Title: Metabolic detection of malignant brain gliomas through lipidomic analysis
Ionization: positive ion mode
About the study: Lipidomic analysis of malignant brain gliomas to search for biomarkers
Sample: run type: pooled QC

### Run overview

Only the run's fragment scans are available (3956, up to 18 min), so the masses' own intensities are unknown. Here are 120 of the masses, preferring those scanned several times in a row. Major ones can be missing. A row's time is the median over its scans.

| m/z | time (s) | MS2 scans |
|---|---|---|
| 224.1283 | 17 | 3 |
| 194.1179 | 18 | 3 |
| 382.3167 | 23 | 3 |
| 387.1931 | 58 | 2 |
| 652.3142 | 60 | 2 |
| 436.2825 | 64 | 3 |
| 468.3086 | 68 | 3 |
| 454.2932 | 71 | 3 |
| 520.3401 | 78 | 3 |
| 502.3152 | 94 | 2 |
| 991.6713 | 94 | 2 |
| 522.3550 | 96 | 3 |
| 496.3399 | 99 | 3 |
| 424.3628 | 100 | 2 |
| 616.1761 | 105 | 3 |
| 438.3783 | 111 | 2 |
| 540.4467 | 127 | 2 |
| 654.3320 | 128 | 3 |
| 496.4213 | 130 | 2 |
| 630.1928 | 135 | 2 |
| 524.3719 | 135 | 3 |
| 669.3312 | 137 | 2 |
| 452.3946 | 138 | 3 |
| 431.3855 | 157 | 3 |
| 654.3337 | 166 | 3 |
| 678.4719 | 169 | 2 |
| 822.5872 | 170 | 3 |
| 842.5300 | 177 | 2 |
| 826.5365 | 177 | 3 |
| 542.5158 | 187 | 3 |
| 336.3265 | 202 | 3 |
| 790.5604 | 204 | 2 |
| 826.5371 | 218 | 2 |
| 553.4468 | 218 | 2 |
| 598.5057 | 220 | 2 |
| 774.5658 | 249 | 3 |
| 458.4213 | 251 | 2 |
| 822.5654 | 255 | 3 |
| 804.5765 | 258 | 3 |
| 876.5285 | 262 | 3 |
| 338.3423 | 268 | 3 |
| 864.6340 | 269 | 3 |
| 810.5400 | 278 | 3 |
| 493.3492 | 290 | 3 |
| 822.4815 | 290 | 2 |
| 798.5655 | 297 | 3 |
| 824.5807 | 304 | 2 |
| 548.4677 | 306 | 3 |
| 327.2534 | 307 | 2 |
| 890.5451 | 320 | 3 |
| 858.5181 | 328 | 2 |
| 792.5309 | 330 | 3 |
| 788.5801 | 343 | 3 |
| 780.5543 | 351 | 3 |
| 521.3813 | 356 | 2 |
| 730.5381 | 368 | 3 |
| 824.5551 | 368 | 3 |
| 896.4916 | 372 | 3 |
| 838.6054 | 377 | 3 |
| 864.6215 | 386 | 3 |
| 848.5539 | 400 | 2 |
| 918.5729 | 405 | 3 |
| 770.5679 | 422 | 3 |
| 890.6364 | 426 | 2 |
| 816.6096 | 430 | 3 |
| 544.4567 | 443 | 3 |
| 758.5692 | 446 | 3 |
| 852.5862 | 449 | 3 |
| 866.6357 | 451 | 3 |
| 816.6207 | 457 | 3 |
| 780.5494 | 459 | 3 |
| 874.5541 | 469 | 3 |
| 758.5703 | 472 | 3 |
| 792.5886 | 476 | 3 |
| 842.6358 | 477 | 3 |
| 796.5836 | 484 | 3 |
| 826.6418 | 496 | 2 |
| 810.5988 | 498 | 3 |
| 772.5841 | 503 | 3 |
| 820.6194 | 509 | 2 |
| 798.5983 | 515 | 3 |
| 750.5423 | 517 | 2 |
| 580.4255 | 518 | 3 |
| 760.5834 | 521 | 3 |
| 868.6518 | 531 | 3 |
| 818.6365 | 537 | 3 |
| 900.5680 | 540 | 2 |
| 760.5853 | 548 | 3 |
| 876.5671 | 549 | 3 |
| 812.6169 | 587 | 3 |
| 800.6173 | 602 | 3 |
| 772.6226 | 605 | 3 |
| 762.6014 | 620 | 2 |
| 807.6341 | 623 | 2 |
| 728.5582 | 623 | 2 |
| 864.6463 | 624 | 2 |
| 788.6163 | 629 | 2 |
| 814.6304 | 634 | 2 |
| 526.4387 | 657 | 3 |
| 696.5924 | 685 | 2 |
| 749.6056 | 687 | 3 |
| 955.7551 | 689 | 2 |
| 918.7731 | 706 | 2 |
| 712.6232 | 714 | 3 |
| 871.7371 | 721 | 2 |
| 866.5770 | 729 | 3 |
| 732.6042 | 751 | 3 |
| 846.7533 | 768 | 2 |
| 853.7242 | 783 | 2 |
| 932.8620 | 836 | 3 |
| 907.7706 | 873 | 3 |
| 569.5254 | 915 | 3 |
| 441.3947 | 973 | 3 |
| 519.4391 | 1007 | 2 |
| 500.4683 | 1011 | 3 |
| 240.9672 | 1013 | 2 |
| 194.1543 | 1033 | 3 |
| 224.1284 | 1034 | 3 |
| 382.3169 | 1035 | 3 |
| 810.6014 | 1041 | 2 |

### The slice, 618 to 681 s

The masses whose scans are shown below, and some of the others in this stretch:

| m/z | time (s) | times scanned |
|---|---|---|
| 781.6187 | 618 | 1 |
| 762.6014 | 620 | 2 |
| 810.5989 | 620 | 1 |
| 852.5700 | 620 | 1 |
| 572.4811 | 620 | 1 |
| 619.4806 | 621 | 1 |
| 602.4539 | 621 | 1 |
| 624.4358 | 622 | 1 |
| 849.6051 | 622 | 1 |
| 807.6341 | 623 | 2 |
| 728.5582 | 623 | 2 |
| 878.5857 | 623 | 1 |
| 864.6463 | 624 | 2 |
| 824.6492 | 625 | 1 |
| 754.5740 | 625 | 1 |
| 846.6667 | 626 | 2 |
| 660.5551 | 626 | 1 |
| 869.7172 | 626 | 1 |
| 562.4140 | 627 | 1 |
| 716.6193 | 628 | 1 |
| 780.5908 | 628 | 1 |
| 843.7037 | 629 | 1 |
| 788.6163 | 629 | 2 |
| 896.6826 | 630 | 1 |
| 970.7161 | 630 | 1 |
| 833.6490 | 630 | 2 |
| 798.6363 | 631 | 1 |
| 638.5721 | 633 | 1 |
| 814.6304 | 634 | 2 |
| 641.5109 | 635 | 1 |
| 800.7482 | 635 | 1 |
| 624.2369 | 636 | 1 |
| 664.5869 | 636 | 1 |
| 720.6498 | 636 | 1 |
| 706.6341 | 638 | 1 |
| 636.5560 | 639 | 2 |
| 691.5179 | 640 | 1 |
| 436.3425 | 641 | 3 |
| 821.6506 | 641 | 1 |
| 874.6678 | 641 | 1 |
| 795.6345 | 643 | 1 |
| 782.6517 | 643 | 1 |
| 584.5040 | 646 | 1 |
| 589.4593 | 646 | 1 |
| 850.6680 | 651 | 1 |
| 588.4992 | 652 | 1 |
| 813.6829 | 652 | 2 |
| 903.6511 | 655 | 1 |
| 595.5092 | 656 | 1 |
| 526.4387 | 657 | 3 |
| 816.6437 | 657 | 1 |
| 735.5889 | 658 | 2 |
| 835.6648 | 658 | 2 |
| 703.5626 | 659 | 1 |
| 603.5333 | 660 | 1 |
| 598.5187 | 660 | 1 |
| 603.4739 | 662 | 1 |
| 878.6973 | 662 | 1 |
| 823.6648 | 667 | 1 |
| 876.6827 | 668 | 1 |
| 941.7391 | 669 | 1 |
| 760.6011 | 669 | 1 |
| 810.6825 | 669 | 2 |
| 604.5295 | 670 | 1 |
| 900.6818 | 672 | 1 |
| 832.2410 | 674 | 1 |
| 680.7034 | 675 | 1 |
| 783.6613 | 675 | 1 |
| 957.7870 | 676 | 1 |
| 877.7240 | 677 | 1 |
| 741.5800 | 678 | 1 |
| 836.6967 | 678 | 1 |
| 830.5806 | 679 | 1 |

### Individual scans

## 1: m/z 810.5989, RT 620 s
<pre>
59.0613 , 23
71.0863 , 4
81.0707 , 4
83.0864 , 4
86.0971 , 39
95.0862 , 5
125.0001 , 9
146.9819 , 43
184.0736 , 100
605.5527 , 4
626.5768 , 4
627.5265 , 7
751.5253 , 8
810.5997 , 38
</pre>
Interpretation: Likely formula C46H84NO8P ([M+H]+, ion C46H85NO8P+). Estimated probability 0.90. Class: Glycerophospholipids.
Peaks:
m/z 810.5997 precursor
m/z 751.5253 C43H76O8P+ loss of C3H9N
m/z 605.5527 C39H73O4+
m/z 184.0736 C5H15NO4P+
m/z 125.0001 C2H6O4P+
m/z 95.0862 C7H11+
m/z 86.0971 C5H12N+
m/z 81.0707 C6H9+

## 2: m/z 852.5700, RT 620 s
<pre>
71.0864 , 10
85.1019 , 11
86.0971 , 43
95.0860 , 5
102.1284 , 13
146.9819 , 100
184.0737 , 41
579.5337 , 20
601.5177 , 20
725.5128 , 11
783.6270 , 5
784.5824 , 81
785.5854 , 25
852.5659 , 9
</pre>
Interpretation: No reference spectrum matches. Formula: undetermined. Fragments with one fitting formula: 102.1284 C6H16N+, 95.0860 C7H11+, 86.0971 C5H12N+, 85.1019 C6H13+, 71.0864 C5H11+.

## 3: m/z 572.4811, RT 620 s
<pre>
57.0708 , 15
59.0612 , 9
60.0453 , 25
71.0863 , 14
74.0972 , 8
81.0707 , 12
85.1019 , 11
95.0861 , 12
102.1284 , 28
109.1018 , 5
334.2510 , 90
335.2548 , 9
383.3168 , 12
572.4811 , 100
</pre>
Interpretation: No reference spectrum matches. Ranked ion formulas (unconfirmed): C33H67NO4P+, score 0.15. Fragments with one fitting formula: 109.1018 C8H13+, 102.1284 C6H16N+, 95.0861 C7H11+, 85.1019 C6H13+, 81.0707 C6H9+, 74.0972 C4H12N+, 71.0863 C5H11+, 60.0453 C2H6NO+, 59.0612 C2H7N2+, 57.0708 C4H9+.

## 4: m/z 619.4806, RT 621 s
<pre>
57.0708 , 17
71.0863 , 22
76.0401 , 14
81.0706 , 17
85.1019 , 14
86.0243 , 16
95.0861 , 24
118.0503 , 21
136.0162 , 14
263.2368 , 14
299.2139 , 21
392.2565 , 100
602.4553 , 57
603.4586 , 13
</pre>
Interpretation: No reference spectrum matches. Ranked ion formulas (unconfirmed): C35H63N4O5+, score 0.52. If C35H63N4O5+: peaks explained: 602.4553 C35H60N3O5+, 392.2565 C21H34N3O4+, 299.2139 C19H27N2O+, 118.0503 C4H8NO3+, 95.0861 C7H11+, 86.0243 C3H4NO2+, 85.1019 C6H13+, 81.0706 C6H9+, 76.0401 C2H6NO2+, 71.0863 C5H11+, 57.0708 C4H9+. Precursor loses NH3 to 602.4553.

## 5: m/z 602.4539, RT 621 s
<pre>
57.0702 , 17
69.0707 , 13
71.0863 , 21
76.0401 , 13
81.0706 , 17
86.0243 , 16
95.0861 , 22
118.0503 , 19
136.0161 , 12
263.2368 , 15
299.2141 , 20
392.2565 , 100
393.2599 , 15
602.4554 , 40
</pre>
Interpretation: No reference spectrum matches. Ranked ion formulas (unconfirmed): C33H65NO6P+, score 0.56. If C33H65NO6P+: assigned ions: 392.2565 C19H39NO5P+, 263.2368 C18H31O+, 136.0161 C3H7NO3P+, 118.0503 C4H8NO3+, 95.0861 C7H11+, 86.0243 C3H4NO2+, 81.0706 C6H9+, 76.0401 C2H6NO2+, 71.0863 C5H11+, 69.0707 C5H9+, 57.0702 C4H9+.

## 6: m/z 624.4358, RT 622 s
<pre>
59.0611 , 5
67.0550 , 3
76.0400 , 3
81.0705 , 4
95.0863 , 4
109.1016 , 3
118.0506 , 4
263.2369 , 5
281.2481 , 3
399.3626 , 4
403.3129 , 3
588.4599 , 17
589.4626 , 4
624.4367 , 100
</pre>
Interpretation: Ion formula probably C34H64ClNNaO5+. Estimated probability 0.52.
Peaks:
m/z 624.4367 precursor
m/z 588.4599 C34H63NNaO5+ loss of HCl
m/z 399.3626 C26H48NaO+
m/z 118.0506 C4H8NO3+
m/z 109.1016 C8H13+
m/z 95.0863 C7H11+
m/z 81.0705 C6H9+
m/z 76.0400 C2H6NO2+
m/z 67.0550 C5H7+

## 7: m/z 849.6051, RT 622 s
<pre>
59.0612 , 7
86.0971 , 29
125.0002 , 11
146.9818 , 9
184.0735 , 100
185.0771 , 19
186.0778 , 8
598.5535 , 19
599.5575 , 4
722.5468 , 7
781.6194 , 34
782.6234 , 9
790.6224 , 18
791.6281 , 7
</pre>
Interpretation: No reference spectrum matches. Formula: undetermined. Fragments with one fitting formula: 86.0971 C5H12N+, 59.0612 C2H7N2+.

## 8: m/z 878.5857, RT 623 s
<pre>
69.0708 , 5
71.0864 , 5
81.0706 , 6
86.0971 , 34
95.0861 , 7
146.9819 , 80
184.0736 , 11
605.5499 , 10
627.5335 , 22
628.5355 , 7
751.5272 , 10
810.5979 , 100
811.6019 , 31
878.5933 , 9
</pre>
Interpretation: Ion formula probably C47H86NNaO10P+. Another ion of the same compound would help confirm this. Estimated probability 0.82.
Peaks:
m/z 878.5933 precursor
m/z 146.9819 C2H5NaO4P+
m/z 95.0861 C7H11+
m/z 86.0971 C5H12N+
m/z 81.0706 C6H9+
m/z 71.0864 C5H11+
m/z 69.0708 C5H9+

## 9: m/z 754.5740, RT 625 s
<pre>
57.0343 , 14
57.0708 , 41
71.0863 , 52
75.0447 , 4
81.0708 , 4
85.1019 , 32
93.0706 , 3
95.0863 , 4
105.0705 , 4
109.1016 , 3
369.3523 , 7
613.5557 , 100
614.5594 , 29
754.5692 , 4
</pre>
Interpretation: Ion formula probably C43H81NO7P+. Estimated probability 0.88. Class: Glycerophospholipids.
Peaks:
m/z 754.5692 precursor
m/z 613.5557 C41H73O3+
m/z 369.3523 C27H45+
m/z 85.1019 C6H13+
m/z 81.0708 C6H9+
m/z 71.0863 C5H11+
m/z 57.0708 C4H9+
m/z 57.0343 C3H5O+

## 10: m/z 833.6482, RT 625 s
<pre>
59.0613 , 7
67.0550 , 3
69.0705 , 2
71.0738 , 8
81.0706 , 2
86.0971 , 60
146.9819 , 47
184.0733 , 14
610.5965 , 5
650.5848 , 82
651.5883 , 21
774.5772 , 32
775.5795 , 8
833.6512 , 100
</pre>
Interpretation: Ion formula C47H91N2NaO6P+; adduct and structure open. Estimated probability 0.99.
Peaks:
m/z 833.6512 precursor
m/z 774.5772 C44H82NNaO6P+ loss of C3H9N
m/z 610.5965 C42H76NO+
m/z 146.9819 C2H5NaO4P+
m/z 86.0971 C5H12N+
m/z 59.0613 C2H7N2+

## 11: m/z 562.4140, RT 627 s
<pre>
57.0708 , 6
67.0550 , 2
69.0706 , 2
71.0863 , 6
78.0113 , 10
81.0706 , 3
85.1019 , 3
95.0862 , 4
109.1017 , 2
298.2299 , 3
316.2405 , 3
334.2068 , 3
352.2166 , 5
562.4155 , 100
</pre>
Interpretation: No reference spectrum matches. Formula: undetermined. Fragments with one fitting formula: 109.1017 C8H13+, 95.0862 C7H11+, 85.1019 C6H13+, 81.0706 C6H9+, 71.0863 C5H11+, 69.0706 C5H9+, 67.0550 C5H7+, 57.0708 C4H9+.

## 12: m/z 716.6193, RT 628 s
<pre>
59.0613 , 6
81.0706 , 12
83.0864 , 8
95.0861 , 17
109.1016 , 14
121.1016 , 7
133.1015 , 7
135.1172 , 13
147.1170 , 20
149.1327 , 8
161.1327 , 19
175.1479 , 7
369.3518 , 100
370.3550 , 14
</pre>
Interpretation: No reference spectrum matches. Ranked ion formulas (unconfirmed): C45H82NO5+, score 0.79. Top candidate: [M+NH4]+ of C45H78O5. If C45H82NO5+: assigned ions: 369.3518 C27H45+, 175.1479 C13H19+, 161.1327 C12H17+, 149.1327 C11H17+, 147.1170 C11H15+, 135.1172 C10H15+, 133.1015 C10H13+, 121.1016 C9H13+, 109.1016 C8H13+, 95.0861 C7H11+, 83.0864 C6H11+, 81.0706 C6H9+.

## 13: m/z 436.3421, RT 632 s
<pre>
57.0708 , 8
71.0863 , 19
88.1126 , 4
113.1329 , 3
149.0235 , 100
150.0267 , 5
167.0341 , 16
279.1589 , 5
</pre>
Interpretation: Likely formula C26H42O4 ([M+NH4]+, ion C26H46NO4+). Estimated probability 0.92. Class: Benzene and substituted derivatives.
Possible structures for C26H42O4 [M+NH4]+ (probability):
Dinonyl phthalate, CCCCCCCCCOC(=O)c1ccccc1C(=O)OCCCCCCCCC 0.11
Octyl decyl phthalate, CCCCCCCCCCOC(=O)c1ccccc1C(=O)OCCCCCCCC 0.05
1-O-heptyl 2-O-undecyl benzene-1,2-dicarboxylate, CCCCCCCCCCCOC(=O)c1ccccc1C(=O)OCCCCCCC 0.04
bis(2-ethylheptyl) benzene-1,2-dicarboxylate, CCCCCC(CC)COC(=O)c1ccccc1C(=O)OCC(CC)CCCCC 0.03
other 0.77
Peaks:
m/z 279.1589 C16H23O4+
m/z 167.0341 C8H7O4+
m/z 149.0235 C8H5O3+
m/z 71.0863 C5H11+
m/z 57.0708 C4H9+

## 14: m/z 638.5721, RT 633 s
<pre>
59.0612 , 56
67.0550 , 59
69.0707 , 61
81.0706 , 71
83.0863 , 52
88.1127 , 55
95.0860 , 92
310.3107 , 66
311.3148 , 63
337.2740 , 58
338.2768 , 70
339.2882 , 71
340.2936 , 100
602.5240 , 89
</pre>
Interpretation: Ion formula C39H76NO5+; adduct and structure open. Estimated probability 0.99. Class: Glycerolipids.
Peaks:
m/z 337.2740 C21H37O3+
m/z 310.3107 C20H40NO+
m/z 95.0860 C7H11+
m/z 83.0863 C6H11+
m/z 81.0706 C6H9+
m/z 69.0707 C5H9+
m/z 67.0550 C5H7+

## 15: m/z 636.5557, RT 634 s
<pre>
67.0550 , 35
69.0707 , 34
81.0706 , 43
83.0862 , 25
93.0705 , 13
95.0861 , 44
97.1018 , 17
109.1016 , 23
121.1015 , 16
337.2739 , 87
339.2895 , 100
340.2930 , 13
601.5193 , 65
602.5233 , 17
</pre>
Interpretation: Level 3: DG 18:1_18:2 | C39H70O5 | [M+NH4]+. Double-bond positions are not determined.
Peaks:
m/z 601.5193 C39H69O4+ loss of H2O + NH3
m/z 339.2895 C21H39O3+
m/z 337.2739 C21H37O3+
m/z 121.1015 C9H13+
m/z 109.1016 C8H13+
m/z 97.1018 C7H13+
m/z 95.0861 C7H11+
m/z 93.0705 C7H9+
m/z 83.0862 C6H11+
m/z 81.0706 C6H9+
m/z 69.0707 C5H9+
m/z 67.0550 C5H7+

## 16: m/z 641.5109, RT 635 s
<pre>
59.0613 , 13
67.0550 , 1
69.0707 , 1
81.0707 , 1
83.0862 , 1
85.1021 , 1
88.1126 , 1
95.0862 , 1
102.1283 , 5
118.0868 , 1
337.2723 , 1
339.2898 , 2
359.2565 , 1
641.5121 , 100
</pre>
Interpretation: Comes out with scan 15, and the two masses fit one molecule, C39H70O5, as [M+NH4]+ there and [M+Na]+ here. The ion is then C39H70NaO5+.

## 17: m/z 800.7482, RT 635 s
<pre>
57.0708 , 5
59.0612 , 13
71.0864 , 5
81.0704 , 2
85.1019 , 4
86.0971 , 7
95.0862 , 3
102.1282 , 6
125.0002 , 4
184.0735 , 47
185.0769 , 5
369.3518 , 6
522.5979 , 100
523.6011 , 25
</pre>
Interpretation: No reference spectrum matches. Formula: undetermined. Fragments with one fitting formula: 102.1282 C6H16N+, 86.0971 C5H12N+, 59.0612 C2H7N2+, 57.0708 C4H9+.

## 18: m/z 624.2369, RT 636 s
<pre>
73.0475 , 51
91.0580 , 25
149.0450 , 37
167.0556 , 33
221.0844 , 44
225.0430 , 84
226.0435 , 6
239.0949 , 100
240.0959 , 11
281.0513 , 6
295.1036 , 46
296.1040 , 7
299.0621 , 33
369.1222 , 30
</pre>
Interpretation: Reads as siloxane background ion. Estimated probability 0.95.

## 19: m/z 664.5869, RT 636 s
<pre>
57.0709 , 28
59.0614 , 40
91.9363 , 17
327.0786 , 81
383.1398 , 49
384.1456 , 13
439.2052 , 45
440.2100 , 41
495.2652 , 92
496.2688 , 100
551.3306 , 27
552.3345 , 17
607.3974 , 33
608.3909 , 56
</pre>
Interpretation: Ion formula probably C41H78NO5+. The call may need more than this one scan. Much of the strong signal is not assigned to this ion.

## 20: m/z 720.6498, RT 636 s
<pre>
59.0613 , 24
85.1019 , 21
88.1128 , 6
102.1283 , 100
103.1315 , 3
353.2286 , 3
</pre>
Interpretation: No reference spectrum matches. Formula: undetermined. Fragments with one fitting formula: 102.1283 C6H16N+, 88.1128 C5H14N+, 85.1019 C6H13+, 59.0613 C2H7N2+.

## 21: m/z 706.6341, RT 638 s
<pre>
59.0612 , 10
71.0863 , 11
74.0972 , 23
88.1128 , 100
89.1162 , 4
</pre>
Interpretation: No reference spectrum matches. Formula: undetermined. Fragments with one fitting formula: 88.1128 C5H14N+, 74.0972 C4H12N+, 71.0863 C5H11+, 59.0612 C2H7N2+.

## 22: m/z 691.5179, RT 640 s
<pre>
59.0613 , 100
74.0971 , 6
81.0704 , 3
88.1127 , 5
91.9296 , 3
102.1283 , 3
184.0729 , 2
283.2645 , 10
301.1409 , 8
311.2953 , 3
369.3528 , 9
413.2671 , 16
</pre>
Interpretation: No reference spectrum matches. Formula: undetermined. Fragments with one fitting formula: 88.1127 C5H14N+, 74.0971 C4H12N+, 59.0613 C2H7N2+.

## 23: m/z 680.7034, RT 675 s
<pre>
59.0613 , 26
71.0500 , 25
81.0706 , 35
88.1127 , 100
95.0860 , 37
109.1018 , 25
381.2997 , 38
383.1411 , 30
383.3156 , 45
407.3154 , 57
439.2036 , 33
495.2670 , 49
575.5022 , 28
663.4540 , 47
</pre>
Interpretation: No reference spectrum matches. Formula: undetermined. Fragments with one fitting formula: 109.1018 C8H13+, 95.0860 C7H11+, 88.1127 C5H14N+, 81.0706 C6H9+, 71.0500 C4H7O+, 59.0613 C2H7N2+.

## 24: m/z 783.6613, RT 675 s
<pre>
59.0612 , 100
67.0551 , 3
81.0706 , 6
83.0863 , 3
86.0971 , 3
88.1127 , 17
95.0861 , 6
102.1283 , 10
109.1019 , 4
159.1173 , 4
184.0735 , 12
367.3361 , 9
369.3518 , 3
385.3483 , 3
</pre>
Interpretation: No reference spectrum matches. Formula: undetermined. Fragments with one fitting formula: 102.1283 C6H16N+, 95.0861 C7H11+, 88.1127 C5H14N+, 81.0706 C6H9+, 59.0612 C2H7N2+.

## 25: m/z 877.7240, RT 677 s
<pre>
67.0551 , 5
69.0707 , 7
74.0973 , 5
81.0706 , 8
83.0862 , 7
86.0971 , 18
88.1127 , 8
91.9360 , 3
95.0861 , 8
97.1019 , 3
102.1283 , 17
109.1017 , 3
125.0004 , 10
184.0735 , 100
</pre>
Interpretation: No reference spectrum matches. Formula: undetermined. Fragments with one fitting formula: 102.1283 C6H16N+, 95.0861 C7H11+, 88.1127 C5H14N+, 86.0971 C5H12N+, 83.0862 C6H11+, 81.0706 C6H9+, 74.0973 C4H12N+, 69.0707 C5H9+, 67.0551 C5H7+.

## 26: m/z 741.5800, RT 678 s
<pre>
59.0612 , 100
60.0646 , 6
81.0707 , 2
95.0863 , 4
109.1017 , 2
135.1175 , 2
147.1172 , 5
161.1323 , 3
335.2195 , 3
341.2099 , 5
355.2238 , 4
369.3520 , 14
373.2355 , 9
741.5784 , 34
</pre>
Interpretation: Ion formula probably C48H78NaO4+. Another ion of the same compound would help confirm this. Much of the strong signal is not assigned to this ion.

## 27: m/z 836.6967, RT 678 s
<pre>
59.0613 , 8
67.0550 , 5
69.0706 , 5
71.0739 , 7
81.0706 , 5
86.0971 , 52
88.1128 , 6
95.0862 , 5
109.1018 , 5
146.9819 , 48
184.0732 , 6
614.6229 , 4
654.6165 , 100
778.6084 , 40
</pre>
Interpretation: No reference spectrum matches. Formula: undetermined. Fragments with one fitting formula: 109.1018 C8H13+, 88.1128 C5H14N+, 86.0971 C5H12N+, 67.0550 C5H7+, 59.0613 C2H7N2+.

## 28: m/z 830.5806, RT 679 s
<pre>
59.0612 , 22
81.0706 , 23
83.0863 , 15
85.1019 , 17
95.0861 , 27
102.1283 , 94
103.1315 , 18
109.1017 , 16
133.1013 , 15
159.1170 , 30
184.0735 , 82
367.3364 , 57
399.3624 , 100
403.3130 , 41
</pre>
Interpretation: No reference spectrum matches. Formula: undetermined. Fragments with one fitting formula: 159.1170 C12H15+, 133.1013 C10H13+, 109.1017 C8H13+, 102.1283 C6H16N+, 95.0861 C7H11+, 85.1019 C6H13+, 83.0863 C6H11+, 81.0706 C6H9+, 59.0612 C2H7N2+.

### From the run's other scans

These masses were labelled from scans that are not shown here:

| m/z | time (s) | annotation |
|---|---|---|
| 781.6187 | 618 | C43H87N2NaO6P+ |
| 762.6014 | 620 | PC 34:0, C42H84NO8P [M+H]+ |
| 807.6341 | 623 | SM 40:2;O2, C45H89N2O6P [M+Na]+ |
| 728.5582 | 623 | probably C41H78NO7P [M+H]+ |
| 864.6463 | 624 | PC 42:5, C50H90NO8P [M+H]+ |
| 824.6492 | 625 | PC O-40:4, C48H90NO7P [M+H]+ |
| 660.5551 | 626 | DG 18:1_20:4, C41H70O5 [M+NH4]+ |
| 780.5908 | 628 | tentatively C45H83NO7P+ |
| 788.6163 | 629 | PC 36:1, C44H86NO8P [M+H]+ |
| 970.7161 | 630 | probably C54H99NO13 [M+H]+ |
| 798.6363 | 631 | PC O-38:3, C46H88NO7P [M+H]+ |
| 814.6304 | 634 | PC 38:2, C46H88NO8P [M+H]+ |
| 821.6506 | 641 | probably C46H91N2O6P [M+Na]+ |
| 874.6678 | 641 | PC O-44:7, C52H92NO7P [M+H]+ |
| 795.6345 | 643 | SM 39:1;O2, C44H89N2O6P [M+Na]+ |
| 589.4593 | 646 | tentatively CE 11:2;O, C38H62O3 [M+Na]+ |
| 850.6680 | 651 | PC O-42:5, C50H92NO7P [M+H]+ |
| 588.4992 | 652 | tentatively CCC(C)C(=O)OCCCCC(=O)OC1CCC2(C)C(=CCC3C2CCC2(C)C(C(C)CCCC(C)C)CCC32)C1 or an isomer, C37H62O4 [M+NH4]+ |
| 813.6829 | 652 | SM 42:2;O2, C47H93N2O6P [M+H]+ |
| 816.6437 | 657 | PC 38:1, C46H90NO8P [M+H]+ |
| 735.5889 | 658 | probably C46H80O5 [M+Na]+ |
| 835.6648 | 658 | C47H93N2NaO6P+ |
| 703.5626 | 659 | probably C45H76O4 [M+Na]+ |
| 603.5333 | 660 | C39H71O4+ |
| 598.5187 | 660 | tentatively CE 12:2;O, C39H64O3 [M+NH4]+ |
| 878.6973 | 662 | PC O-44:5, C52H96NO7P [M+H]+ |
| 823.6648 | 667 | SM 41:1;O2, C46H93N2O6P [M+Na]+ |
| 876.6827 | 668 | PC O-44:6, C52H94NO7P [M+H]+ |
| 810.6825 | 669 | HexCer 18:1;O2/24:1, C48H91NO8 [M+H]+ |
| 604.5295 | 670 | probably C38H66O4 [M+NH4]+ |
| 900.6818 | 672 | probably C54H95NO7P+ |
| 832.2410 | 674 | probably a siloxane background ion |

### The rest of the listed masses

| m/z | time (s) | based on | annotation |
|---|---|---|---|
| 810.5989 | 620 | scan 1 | probably C46H84NO8P [M+H]+ |
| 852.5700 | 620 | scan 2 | unknown |
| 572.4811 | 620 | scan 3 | unknown |
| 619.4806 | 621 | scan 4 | unknown |
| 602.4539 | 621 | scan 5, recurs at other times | unknown (perhaps background, or a peak's tail) |
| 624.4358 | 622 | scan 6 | tentatively C34H64ClNNaO5+ |
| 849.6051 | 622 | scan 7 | unknown |
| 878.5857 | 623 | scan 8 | tentatively C47H86NNaO10P+ |
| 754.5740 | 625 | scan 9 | tentatively C43H81NO7P+ |
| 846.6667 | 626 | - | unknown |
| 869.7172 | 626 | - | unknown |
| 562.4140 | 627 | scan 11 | unknown |
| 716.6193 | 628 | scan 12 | unknown |
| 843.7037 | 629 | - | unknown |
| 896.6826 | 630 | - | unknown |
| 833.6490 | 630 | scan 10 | C47H91N2NaO6P+ |
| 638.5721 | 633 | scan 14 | C39H76NO5+ |
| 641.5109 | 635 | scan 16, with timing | probably [M+Na]+ of the molecule that gives 636.5560 (DG 18:1_18:2) |
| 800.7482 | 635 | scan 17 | unknown |
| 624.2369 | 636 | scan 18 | probably a siloxane background ion |
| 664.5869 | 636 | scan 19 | tentatively C41H78NO5+ (the spectrum may be mixed) |
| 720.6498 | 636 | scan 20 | unknown |
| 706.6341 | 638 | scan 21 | unknown |
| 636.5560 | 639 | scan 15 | DG 18:1_18:2, C39H70O5 [M+NH4]+ |
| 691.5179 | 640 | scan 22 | unknown |
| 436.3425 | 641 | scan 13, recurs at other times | probably C26H42O4 [M+NH4]+ (perhaps background, or a peak's tail) |
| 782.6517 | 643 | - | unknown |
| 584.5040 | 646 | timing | probably [M+NH4]+ of the molecule that gives 589.4593 (tentatively CE 11:2;O) |
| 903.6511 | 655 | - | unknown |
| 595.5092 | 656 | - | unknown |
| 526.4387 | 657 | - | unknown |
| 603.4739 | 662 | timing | probably [M+Na]+ of the molecule that gives 598.5187 (tentatively CE 12:2;O) |
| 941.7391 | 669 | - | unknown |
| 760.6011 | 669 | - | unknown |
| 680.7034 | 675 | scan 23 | unknown |
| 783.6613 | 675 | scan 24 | unknown |
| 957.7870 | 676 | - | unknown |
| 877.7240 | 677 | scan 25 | unknown |
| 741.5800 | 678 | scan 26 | tentatively C48H78NaO4+ (the spectrum may be mixed) |
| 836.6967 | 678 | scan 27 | unknown |
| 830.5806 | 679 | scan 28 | unknown |

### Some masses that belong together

- At 639 s, 2 masses probably come from one molecule, DG 18:1_18:2 (C39H70O5): 636.5560 [M+NH4]+ and 641.5109 [M+Na]+.
- At 646 s, 2 masses probably come from one molecule, tentatively CE 11:2;O (C38H62O3): 589.4593 [M+Na]+ and 584.5040 [M+NH4]+.
- At 660 s, 2 masses probably come from one molecule, tentatively CE 12:2;O (C39H64O3): 598.5187 [M+NH4]+ and 603.4739 [M+Na]+.